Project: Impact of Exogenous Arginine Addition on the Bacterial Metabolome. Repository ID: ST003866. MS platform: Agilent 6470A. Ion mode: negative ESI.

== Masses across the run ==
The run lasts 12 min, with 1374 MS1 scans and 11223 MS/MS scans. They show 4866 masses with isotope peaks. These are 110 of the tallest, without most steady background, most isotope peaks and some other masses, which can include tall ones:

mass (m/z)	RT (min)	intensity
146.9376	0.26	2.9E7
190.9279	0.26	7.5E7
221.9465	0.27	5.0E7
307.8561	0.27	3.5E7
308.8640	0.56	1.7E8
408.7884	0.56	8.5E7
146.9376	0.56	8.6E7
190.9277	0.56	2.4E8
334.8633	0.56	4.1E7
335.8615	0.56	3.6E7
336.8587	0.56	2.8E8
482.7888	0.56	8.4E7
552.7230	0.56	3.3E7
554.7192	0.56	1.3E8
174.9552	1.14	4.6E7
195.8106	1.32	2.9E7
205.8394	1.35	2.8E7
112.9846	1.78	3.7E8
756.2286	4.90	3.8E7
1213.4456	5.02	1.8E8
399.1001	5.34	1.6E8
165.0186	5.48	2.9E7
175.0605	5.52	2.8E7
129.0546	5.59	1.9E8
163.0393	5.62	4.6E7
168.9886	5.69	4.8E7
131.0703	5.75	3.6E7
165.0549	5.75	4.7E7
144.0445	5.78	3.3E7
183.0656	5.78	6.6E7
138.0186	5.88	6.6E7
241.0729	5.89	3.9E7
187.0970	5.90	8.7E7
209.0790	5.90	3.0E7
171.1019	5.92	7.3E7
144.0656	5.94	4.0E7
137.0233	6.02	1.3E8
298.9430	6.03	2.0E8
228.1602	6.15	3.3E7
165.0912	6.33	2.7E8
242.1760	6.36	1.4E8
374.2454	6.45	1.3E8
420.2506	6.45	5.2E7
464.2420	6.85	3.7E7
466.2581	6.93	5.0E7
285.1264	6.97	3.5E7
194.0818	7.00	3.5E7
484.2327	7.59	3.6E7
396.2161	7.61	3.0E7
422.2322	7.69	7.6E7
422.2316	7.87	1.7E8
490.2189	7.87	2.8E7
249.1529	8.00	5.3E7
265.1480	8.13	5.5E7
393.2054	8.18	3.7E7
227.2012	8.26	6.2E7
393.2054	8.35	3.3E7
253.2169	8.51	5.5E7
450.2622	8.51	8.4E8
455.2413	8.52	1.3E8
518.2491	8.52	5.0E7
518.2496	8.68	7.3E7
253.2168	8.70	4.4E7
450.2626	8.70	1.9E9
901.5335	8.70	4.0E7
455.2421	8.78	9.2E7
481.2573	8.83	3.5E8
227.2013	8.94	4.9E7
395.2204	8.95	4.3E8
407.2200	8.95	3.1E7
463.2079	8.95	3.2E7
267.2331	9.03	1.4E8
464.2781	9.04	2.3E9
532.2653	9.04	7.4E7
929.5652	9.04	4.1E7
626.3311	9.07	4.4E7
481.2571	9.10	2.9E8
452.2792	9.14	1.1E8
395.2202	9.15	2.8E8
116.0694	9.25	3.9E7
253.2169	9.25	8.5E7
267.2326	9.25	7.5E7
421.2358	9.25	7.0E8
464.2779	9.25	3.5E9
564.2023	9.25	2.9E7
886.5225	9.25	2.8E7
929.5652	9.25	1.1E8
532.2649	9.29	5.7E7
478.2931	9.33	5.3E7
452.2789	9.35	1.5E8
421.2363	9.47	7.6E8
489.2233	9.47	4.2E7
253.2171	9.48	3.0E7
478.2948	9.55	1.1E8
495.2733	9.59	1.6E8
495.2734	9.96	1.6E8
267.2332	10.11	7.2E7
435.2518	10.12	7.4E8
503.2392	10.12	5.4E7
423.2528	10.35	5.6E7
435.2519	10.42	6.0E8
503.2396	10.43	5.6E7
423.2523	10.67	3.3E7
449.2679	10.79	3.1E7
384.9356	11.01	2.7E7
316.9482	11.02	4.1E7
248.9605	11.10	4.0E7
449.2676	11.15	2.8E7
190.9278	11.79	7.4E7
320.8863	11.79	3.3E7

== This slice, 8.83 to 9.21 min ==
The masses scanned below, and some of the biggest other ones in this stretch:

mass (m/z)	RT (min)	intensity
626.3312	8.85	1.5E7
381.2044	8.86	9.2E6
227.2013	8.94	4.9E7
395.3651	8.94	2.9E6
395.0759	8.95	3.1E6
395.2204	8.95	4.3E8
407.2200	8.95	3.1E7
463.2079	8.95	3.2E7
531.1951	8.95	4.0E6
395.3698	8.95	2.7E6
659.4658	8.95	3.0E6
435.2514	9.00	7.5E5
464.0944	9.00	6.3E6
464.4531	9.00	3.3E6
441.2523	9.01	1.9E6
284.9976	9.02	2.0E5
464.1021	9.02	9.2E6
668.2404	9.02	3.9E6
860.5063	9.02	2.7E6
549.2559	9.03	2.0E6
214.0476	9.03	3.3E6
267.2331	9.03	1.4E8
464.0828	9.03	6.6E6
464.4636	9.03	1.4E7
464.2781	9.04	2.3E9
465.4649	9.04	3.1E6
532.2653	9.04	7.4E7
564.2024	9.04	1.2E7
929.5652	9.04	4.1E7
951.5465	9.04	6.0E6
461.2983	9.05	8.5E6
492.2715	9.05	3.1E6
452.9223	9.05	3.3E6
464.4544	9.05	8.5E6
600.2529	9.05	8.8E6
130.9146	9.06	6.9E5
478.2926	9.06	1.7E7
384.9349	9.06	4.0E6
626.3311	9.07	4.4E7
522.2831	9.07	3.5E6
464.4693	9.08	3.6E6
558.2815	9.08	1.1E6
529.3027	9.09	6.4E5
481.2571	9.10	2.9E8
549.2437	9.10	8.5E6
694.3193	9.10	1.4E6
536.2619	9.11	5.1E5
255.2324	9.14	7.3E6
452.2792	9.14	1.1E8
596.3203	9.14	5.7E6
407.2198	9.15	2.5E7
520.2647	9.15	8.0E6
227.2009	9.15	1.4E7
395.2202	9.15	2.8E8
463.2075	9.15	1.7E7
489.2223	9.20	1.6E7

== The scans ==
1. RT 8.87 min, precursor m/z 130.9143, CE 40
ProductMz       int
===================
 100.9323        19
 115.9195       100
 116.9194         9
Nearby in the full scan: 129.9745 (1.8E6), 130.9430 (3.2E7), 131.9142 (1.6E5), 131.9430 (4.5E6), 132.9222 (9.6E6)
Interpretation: Likely inorganic or metal-containing ion. Estimated probability 0.80. The spectrum may be mixed.

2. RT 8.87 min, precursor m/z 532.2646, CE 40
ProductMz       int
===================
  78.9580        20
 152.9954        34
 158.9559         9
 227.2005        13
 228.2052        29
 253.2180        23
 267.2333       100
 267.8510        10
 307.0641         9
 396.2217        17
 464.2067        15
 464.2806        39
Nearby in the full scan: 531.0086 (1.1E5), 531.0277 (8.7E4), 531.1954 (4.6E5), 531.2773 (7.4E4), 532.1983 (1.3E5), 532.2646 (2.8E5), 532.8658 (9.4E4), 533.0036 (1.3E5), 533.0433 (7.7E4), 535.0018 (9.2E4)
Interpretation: Tentative composition C25H43NO9P-. This ion alone may not settle the call. Estimated probability 0.88. The spectrum may be mixed.
Peak formulas, by exact mass: 78.9580 O3P-; 152.9954 C3H6O5P-; 227.2005 C14H27O2-; 253.2180 C16H29O2-; 267.2333 C17H31O2-; 464.2067 C20H35NO9P- loss of C5H8

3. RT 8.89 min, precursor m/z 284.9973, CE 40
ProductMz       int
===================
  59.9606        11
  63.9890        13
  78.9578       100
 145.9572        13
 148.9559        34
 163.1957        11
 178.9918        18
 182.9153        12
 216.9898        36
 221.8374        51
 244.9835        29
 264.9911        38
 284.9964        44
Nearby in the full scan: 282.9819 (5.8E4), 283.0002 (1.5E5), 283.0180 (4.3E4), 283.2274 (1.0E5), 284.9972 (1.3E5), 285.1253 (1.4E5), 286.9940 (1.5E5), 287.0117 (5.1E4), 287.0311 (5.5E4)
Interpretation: Likely inorganic or metal-containing ion. Estimated probability 0.80. The spectrum may be mixed.

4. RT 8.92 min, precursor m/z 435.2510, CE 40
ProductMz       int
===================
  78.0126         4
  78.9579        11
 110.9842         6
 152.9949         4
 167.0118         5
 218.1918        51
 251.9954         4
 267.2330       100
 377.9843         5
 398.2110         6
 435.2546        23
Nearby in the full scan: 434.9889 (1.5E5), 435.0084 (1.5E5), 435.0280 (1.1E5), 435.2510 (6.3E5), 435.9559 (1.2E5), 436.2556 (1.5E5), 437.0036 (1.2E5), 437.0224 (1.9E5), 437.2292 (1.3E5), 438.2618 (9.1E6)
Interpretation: Probably LPA 18:1, C21H41O7P, as [M-H]-. Estimated probability 0.89.
Peak formulas, by exact mass: 78.9579 O3P-; 110.9842 CH4O4P-; 152.9949 C3H6O5P-; 267.2330 C17H31O2-

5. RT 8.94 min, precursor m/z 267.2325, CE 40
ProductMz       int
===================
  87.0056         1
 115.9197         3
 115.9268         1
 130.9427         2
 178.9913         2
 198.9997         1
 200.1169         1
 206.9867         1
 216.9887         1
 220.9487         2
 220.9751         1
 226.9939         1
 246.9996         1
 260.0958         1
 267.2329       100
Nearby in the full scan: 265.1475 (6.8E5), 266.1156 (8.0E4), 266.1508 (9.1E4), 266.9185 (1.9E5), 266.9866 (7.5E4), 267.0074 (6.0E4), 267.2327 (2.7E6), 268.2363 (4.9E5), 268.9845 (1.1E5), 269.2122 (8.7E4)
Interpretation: Composition C17H31O2-; not identified further. A better scan would help confirm this.

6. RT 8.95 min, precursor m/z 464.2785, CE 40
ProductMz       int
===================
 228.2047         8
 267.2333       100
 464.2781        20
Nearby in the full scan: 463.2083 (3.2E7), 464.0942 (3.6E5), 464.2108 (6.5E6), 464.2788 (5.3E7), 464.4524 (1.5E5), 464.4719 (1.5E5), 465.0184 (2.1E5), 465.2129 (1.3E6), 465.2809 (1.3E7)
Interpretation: Lipid: LPE 17:1 (C22H44NO7P, [M-H]-).
Peak formulas, by exact mass: 267.2333 C17H31O2-; 464.2781 C22H43NO7P- precursor

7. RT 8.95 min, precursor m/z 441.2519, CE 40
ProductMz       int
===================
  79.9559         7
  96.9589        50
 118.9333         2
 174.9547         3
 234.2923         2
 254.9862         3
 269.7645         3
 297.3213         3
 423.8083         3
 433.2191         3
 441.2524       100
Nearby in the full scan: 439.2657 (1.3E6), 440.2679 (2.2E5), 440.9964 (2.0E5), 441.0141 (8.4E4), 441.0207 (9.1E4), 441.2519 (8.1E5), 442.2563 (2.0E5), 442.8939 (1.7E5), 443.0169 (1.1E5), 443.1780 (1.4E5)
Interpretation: [M-H]- of C20H42O8S; a weak lead is CCCCCCCCCCCCOCCOCCOCCOCCOS(=O)(=O)O or something close to it. Estimated probability 0.56. Class: Organic sulfuric acids and derivatives.
Peak formulas, by exact mass: 96.9589 HO4S-; 441.2524 C20H41O8S- precursor

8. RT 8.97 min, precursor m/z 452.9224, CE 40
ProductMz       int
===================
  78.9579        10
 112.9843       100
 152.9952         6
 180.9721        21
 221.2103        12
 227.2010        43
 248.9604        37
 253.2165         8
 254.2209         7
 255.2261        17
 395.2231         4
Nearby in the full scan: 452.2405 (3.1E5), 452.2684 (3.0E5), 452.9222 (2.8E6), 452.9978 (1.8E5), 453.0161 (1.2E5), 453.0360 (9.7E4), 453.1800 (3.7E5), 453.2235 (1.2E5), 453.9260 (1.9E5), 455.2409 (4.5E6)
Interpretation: Likely inorganic or metal-containing ion. Estimated probability 0.80.

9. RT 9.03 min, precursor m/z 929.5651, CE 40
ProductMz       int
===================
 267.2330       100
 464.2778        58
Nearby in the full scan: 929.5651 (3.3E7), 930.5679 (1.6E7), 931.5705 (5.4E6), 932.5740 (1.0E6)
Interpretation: Comes out with scan 6, and together they fit one molecule, C22H44NO7P, as [M-H]- there and [2M-H]- here. That would make the ion C44H87N2O14P2-.

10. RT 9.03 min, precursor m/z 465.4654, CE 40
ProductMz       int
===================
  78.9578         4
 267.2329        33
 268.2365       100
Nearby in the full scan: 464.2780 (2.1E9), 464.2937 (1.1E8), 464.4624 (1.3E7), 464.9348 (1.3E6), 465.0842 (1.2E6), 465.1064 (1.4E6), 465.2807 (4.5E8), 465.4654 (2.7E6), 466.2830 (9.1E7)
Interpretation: Ranked ion formulas (unconfirmed): C31H61O2-, score 0.75. If right, neutral C31H62O2, [M-H]-. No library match. The spectrum may be mixed.

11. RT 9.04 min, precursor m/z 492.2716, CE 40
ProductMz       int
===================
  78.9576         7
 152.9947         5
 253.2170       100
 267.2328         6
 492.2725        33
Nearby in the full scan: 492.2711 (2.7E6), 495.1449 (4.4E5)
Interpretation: Probably PE 18:1, C23H44NO8P, as [M-H]-. Estimated probability 0.88.
Peak formulas, by exact mass: 78.9576 O3P-; 152.9947 C3H6O5P-; 253.2170 C16H29O2-; 267.2328 C17H31O2-; 492.2725 C23H43NO8P- precursor

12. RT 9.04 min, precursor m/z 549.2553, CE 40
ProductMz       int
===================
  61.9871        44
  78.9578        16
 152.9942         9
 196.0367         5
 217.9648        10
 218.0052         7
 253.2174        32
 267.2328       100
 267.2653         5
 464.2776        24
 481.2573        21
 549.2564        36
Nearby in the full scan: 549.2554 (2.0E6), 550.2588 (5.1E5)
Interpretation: Appears at about the same time as scan 2, and together they fit one molecule, C24H42NO7P, as [M+HCOO]- there and [M+NO3]- here. Without that clue: Ranked ion formulas (unconfirmed): C24H42N2O10P-, score 0.11. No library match.

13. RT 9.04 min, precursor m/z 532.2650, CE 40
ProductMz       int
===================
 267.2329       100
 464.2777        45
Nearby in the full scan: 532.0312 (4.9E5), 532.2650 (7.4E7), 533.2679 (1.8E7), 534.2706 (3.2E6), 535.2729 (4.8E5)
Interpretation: Elutes with scan 6, and together they fit one molecule, C22H44NO7P, as [M-H]- there and [M-H+HCOONa]- here. Probably LPE 17:1, C22H44NO7P, as [M-H+HCOONa]-. This ion alone may not settle the call. Estimated probability 0.82.
Peak formulas, by exact mass: 267.2329 C17H31O2-

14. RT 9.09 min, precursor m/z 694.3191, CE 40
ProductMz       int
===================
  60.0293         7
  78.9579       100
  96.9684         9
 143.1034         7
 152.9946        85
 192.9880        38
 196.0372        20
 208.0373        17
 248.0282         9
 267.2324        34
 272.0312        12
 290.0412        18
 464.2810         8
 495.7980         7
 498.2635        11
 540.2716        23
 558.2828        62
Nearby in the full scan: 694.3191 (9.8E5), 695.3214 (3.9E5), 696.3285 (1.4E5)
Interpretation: Tentative composition C29H54NNaO14P-. This ion alone may not settle the call. Estimated probability 0.69.
Peak formulas, by exact mass: 78.9579 O3P-; 96.9684 H2O4P-; 267.2324 C17H31O2-

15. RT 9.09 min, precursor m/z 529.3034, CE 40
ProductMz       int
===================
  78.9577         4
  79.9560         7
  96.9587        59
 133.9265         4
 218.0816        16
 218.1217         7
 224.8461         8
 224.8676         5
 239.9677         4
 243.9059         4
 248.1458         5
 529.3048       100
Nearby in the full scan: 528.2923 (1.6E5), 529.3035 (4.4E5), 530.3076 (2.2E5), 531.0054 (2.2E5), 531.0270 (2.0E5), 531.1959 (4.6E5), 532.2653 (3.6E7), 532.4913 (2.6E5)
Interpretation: Likely formula C24H50O10S ([M-H]-, ion C24H49O10S-). Estimated probability 0.90. Class: Organic sulfuric acids and derivatives. A better scan would help confirm this.
Peak formulas, by exact mass: 96.9587 HO4S-; 529.3048 C24H49O10S- precursor
Chance of each structure for C24H50O10S [M-H]-: CCCCCCCCCCCCOCCOCCOCCOCCOCCOCCOS(=O)(=O)O, p=43%; other, p=57%

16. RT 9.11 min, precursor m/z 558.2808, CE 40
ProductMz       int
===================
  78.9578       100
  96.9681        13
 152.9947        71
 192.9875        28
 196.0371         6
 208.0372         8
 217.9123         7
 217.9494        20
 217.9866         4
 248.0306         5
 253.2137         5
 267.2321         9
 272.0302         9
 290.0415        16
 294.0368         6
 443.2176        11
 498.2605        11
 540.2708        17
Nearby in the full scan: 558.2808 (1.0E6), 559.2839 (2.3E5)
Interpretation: Comes out with scan 14, whose fragments include this mass, so it may be a piece formed before the scan. Without that clue: Probably LPS 19:1, C25H48NO9P, as [M+Na-2H]-. This ion alone may not settle the call. Estimated probability 0.82.
Peak formulas, by exact mass: 78.9578 O3P-; 96.9681 H2O4P-; 217.9866 C6H5NO6P-; 267.2321 C17H31O2-; 540.2708 C25H44NNaO8P- loss of H2O

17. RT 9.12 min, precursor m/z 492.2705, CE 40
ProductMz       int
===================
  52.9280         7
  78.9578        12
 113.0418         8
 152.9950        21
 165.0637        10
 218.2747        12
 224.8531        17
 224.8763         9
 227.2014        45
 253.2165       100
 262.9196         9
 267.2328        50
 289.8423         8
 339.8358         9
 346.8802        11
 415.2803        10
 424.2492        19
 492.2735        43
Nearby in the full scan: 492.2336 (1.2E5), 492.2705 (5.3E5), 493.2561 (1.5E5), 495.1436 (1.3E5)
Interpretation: Probably PE 18:1, C23H44NO8P, as [M-H]-. Estimated probability 0.85.
Peak formulas, by exact mass: 78.9578 O3P-; 152.9950 C3H6O5P-; 227.2014 C14H27O2-; 253.2165 C16H29O2-; 267.2328 C17H31O2-; 492.2735 C23H43NO8P- precursor

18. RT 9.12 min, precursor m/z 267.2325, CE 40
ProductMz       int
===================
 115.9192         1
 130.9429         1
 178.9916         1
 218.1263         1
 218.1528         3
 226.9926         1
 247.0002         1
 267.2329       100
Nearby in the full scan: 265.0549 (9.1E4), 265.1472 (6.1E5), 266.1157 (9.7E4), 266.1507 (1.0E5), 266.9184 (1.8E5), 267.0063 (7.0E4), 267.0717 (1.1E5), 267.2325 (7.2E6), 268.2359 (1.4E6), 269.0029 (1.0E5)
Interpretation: Comes out with scan 6, whose fragments include this mass, so it may be a piece broken off in the ion source. Going by this scan only: Tentative composition C17H31O2-. Possibly formed in the source.

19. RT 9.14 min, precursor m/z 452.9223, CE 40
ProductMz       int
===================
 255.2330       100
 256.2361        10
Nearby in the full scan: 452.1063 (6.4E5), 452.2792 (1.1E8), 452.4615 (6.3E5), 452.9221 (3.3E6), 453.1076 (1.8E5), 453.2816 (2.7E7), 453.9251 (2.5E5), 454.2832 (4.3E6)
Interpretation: Likely inorganic or metal-containing ion. A better scan would help confirm this. Estimated probability 0.78. The spectrum may be mixed.

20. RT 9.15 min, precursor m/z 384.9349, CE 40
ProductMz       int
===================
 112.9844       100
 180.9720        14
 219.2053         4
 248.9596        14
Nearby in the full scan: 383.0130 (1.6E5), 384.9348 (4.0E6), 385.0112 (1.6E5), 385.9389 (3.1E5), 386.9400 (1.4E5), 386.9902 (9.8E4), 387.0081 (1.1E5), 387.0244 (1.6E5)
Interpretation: Likely salt cluster ion: C6O6F9Na2-. Estimated probability 0.96.

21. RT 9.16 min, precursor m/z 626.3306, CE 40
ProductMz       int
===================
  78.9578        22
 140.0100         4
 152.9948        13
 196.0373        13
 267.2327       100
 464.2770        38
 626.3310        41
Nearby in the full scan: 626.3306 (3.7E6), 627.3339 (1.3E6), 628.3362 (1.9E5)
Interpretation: Composition C28H53NO12P-; not identified further. Estimated probability 0.98. Class: Glycerophospholipids.
Peak formulas, by exact mass: 78.9578 O3P-; 140.0100 C2H7NO4P-; 152.9948 C3H6O5P-; 267.2327 C17H31O2-; 464.2770 C22H43NO7P-; 626.3310 C28H53NO12P- precursor

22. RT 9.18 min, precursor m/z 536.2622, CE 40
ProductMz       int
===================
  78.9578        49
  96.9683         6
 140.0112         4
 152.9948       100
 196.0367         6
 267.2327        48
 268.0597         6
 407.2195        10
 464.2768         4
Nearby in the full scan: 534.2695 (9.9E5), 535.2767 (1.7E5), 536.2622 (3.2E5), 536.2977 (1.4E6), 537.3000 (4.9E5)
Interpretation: Probably PS 18:1, C24H44NO10P, as [M-H]-. Estimated probability 0.87. The spectrum may be mixed.
Peak formulas, by exact mass: 78.9578 O3P-; 96.9683 H2O4P-; 140.0112 C2H7NO4P-; 152.9948 C3H6O5P-; 267.2327 C17H31O2-; 407.2195 C19H36O7P-; 464.2768 C22H43NO7P- loss of C2O3

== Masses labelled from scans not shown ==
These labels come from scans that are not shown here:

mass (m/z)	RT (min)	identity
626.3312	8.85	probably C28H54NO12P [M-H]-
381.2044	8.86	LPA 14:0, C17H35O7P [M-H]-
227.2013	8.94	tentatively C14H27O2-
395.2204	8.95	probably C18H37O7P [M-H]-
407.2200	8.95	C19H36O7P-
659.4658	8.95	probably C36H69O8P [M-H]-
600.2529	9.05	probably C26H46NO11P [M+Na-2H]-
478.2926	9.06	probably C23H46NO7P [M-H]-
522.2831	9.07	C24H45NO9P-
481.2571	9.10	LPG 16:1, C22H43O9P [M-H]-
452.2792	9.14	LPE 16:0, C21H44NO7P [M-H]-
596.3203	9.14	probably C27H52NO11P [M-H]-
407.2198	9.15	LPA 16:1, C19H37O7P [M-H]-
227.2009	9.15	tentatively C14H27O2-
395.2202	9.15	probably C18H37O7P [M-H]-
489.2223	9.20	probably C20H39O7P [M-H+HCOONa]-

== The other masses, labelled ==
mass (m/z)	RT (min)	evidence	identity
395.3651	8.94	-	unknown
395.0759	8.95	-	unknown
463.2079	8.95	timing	probably [M-H+HCOONa]- of the molecule that gives 395.2204 (C18H37O7P)
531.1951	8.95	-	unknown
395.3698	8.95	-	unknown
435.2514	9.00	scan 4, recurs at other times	likely LPA 18:1, C21H41O7P [M-H]- (perhaps background, or a peak's tail)
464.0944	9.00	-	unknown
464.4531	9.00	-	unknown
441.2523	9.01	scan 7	tentatively CCCCCCCCCCCCOCCOCCOCCOCCOS(=O)(=O)O or an isomer, C20H42O8S [M-H]-, usually a lab contaminant
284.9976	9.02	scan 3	probably an inorganic or metal-containing ion
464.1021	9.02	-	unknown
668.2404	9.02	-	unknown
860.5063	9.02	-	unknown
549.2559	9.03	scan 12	unknown
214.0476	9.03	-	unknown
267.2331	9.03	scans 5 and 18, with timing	C17H31O2-, probably an in-source fragment of the molecule that gives 464.2781 (LPE 17:1)
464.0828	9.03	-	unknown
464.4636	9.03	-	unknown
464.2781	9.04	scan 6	LPE 17:1, C22H44NO7P [M-H]-
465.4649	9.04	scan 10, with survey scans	probably an isotope peak of 464.4636
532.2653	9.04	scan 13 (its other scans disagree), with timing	probably [M-H+HCOONa]- of the molecule that gives 464.2781 (LPE 17:1)
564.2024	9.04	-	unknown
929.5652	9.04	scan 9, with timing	probably [2M-H]- of the molecule that gives 464.2781 (LPE 17:1)
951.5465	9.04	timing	probably [2M+Na-2H]- of the molecule that gives 464.2781 (LPE 17:1)
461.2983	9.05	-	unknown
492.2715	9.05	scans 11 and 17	likely PE 18:1, C23H44NO8P [M-H]-
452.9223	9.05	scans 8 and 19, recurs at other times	probably an inorganic or metal-containing ion (perhaps background, or a peak's tail)
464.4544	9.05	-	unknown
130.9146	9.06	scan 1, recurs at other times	probably an inorganic or metal-containing ion (perhaps background, or a peak's tail)
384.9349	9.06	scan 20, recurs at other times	probably a salt cluster ion (perhaps background, or a peak's tail)
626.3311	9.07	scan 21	C28H53NO12P-
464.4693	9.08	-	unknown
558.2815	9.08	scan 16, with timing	likely LPS 19:1, C25H48NO9P [M+Na-2H]-, though it may just be an in-source fragment of the molecule that gives 694.3193 (tentatively C29H54NNaO14P-)
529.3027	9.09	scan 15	probably C24H50O10S [M-H]-
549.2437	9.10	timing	probably [M-H+HCOONa]- of the molecule that gives 481.2571 (LPG 16:1)
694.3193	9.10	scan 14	tentatively C29H54NNaO14P-
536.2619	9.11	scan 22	likely PS 18:1, C24H44NO10P [M-H]- (the spectrum may be mixed)
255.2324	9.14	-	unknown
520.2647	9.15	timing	probably [M-H+HCOONa]- of the molecule that gives 452.2792 (LPE 16:0)
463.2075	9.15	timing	probably [M-H+HCOONa]- of the molecule that gives 395.2202 (C18H37O7P)

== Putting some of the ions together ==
- At 8.95 min, 2 masses probably come from one molecule, C18H37O7P: 395.2204 [M-H]- and 463.2079 [M-H+HCOONa]-.
- At 9.04 min, 5 masses probably come from one molecule, LPE 17:1 (C22H44NO7P): 464.2781 [M-H]-, 532.2653 [M-H+HCOONa]-, 929.5652 [2M-H]-, 951.5465 [2M+Na-2H]- and 267.2331 fragment.
- At 9.10 min, 2 masses probably come from one molecule, LPG 16:1 (C22H43O9P): 481.2571 [M-H]- and 549.2437 [M-H+HCOONa]-.
- At 9.14 min, 2 masses probably come from one molecule, LPE 16:0 (C21H44NO7P): 452.2792 [M-H]- and 520.2647 [M-H+HCOONa]-.
- At 9.15 min, 2 masses probably come from one molecule, C18H37O7P: 395.2202 [M-H]- and 463.2075 [M-H+HCOONa]-.